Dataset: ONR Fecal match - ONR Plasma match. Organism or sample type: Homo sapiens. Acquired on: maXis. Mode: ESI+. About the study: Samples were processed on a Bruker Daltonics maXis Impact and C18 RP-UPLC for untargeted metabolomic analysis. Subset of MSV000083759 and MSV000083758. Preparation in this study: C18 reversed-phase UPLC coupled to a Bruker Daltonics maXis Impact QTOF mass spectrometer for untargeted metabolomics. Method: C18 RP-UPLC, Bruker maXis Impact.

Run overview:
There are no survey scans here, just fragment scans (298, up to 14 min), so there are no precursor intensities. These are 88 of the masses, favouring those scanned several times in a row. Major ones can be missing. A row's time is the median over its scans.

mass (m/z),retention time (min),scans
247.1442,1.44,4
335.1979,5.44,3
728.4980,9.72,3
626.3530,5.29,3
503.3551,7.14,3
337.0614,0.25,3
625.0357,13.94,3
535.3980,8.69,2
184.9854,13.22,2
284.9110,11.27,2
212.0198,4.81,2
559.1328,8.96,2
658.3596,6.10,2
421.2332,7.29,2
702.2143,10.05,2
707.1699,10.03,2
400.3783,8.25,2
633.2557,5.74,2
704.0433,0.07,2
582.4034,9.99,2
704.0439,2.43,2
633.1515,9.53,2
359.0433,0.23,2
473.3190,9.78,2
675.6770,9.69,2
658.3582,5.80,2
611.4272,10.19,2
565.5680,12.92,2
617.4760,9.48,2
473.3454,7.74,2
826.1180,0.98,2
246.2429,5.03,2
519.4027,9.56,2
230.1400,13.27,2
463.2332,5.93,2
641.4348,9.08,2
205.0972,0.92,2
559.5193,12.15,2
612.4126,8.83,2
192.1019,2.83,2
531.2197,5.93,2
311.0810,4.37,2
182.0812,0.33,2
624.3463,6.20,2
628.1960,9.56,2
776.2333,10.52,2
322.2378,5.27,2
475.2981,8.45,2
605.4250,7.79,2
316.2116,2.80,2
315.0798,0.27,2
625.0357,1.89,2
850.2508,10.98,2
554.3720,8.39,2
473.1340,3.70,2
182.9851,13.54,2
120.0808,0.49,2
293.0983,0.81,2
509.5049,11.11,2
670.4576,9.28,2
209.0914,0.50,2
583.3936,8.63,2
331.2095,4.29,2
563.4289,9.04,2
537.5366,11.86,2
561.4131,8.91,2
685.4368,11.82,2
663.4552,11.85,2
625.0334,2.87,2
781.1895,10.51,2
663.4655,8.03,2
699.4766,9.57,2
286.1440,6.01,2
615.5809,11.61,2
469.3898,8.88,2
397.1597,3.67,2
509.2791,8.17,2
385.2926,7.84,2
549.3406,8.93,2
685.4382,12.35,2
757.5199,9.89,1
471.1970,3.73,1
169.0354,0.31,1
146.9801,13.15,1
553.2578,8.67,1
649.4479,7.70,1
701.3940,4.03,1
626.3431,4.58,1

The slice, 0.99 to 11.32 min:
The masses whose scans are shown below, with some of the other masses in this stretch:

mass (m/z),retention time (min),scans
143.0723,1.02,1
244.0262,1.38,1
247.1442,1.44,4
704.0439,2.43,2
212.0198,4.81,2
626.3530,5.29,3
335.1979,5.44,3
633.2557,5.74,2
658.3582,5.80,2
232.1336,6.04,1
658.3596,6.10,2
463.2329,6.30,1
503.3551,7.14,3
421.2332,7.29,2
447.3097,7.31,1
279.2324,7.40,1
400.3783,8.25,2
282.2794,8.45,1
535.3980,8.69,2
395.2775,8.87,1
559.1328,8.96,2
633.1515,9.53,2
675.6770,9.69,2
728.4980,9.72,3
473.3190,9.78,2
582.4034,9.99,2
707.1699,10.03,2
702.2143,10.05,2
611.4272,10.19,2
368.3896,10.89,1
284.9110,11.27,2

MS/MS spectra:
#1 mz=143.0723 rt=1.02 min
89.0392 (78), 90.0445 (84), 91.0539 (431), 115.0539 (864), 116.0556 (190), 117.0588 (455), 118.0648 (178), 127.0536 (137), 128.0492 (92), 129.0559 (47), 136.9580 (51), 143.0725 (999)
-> Small ions: 128.0492 C9H6N+, 127.0536 C10H7+, 115.0539 C9H7+, 89.0392 C7H5+. No confident formula. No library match.

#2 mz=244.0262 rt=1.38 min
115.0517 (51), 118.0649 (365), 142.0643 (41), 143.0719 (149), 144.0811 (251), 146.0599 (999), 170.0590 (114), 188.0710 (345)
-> Small ions: 118.0649 C8H8N+. No confident formula. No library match.

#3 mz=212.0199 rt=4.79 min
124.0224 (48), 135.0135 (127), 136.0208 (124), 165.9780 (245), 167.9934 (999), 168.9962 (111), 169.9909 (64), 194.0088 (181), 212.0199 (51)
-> Likely 2-(1,3-benzothiazol-2-ylsulfanyl)ethanol, OCCSc1nc2ccccc2s1 (C9H9NOS2, [M+H]+). Class: Benzothiazoles.
Fragment ions: 124.0224 C6H6NS+ loss of C3H4OS | 135.0135 C7H5NS+• | 136.0208 C7H6NS+ (piece *c1nc2ccccc2s1) | 165.9780 C7H4NS2+ loss of C2H6O | 167.9934 C7H6NS2+ loss of C2H4O | 194.0088 C9H8NS2+ loss of H2O | 212.0199 C9H10NOS2+ (precursor)
Candidates for C9H9NOS2 [M+H]+, with the chance of each: 2-(1,3-benzothiazol-2-ylsulfanyl)ethanol, OCCSc1nc2ccccc2s1 (0.73) | 1-(1,3-benzothiazol-2-ylsulfanyl)ethanol, CC(O)Sc1nc2ccccc2s1 (0.03) | 2-(2,1-benzothiazol-3-ylsulfanyl)ethanol, OCCSc1snc2ccccc12 (0.03) | not listed (0.21)

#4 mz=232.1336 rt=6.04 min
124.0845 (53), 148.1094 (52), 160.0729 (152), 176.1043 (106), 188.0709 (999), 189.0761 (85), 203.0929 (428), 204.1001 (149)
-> [M+H]+ of C14H17NO2; best candidate, uncertain: 7-Diethylamino-4-methylcoumarin, CCN(CC)c1ccc2c(C)cc(=O)oc2c1. This spectrum alone may not be enough to confirm it.
Fragment ions: 188.0709 C11H10NO2+ loss of C3H8
Candidates for C14H17NO2 [M+H]+, with the chance of each: 7-Diethylamino-4-methylcoumarin, CCN(CC)c1ccc2c(C)cc(=O)oc2c1 (0.54) | not listed (0.46)

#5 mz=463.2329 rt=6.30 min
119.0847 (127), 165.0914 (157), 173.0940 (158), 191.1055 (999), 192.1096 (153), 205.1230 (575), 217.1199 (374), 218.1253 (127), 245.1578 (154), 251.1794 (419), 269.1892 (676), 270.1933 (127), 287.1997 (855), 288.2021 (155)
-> Mass differences fit C6H8O6 to 287.1997. Small ions: 165.0914 C10H13O2+. No confident formula. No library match.

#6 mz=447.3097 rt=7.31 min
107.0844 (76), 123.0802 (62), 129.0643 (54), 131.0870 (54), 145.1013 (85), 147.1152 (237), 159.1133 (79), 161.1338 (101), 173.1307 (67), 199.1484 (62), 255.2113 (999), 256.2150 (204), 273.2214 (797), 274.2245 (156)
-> Small ions: 159.1133 C7H15N2O2+, 145.1013 C11H13+. No confident formula. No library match.

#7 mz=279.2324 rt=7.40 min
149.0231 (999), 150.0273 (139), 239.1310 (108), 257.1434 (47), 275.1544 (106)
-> Ion formula probably C18H31O2+. This spectrum alone may not be enough to confirm it. Much of the strong signal is not assigned to this ion.

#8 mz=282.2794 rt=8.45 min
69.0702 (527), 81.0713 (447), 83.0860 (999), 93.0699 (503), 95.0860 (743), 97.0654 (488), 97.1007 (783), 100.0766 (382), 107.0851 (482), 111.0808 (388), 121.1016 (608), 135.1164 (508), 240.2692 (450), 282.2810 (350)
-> Ion C18H36NO+, likely [M+H]+ of C18H35NO; structure open. Class: Fatty Acyls.
Fragment ions: 69.0702 C5H9+ | 83.0860 C6H11+ loss of C12H25NO | 93.0699 C7H9+ | 95.0860 C7H11+ loss of C11H25NO | 97.0654 C6H9O+ loss of C12H27N | 97.1007 C7H13+ loss of C11H23NO | 100.0766 C5H10NO+ loss of C13H26 | 107.0851 C8H11+ | 111.0808 C7H11O+ loss of C11H25N | 121.1016 C9H13+ | 135.1164 C10H15+ | 240.2692 C16H34N+ loss of C2H2O | 282.2810 C18H36NO+ (precursor)

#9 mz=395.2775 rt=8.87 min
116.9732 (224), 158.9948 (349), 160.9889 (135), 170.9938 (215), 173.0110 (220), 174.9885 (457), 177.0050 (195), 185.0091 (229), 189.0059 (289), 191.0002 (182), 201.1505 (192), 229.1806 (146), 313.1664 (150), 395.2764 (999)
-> No confident formula. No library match.

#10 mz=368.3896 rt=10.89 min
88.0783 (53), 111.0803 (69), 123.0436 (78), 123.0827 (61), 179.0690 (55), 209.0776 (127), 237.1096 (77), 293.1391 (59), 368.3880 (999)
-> Ion formula probably C24H50NO+. A better scan would help confirm this.

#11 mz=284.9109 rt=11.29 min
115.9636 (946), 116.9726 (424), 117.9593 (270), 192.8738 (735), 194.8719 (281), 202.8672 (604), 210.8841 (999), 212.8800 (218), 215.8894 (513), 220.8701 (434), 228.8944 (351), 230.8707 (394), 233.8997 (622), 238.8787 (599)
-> Reads as inorganic or metal-containing ion.

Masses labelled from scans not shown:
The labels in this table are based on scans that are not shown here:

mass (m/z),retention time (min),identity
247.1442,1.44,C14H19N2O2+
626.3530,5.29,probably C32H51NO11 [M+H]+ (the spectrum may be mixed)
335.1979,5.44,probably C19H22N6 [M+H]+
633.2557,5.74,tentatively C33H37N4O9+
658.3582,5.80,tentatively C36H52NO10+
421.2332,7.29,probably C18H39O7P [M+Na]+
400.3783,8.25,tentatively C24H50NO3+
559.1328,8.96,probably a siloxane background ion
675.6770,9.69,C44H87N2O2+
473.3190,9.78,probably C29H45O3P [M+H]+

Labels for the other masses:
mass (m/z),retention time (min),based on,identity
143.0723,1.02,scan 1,no label
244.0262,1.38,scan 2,no label
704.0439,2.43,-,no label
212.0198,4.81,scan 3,"likely 2-(1,3-benzothiazol-2-ylsulfanyl)ethanol, C9H9NOS2 [M+H]+, usually a lab contaminant"
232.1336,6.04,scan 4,"tentatively 7-Diethylamino-4-methylcoumarin, C14H17NO2 [M+H]+, usually a lab contaminant"
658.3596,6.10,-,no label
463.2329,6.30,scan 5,no label
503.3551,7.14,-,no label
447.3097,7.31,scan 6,no label
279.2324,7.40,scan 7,tentatively C18H31O2+ (the spectrum may be mixed)
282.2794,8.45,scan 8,probably C18H35NO [M+H]+
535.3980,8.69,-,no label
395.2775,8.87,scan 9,no label
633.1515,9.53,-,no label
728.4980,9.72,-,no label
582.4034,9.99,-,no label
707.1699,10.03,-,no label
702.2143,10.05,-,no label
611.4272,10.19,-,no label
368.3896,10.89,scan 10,tentatively C24H50NO+
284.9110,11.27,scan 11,probably an inorganic or metal-containing ion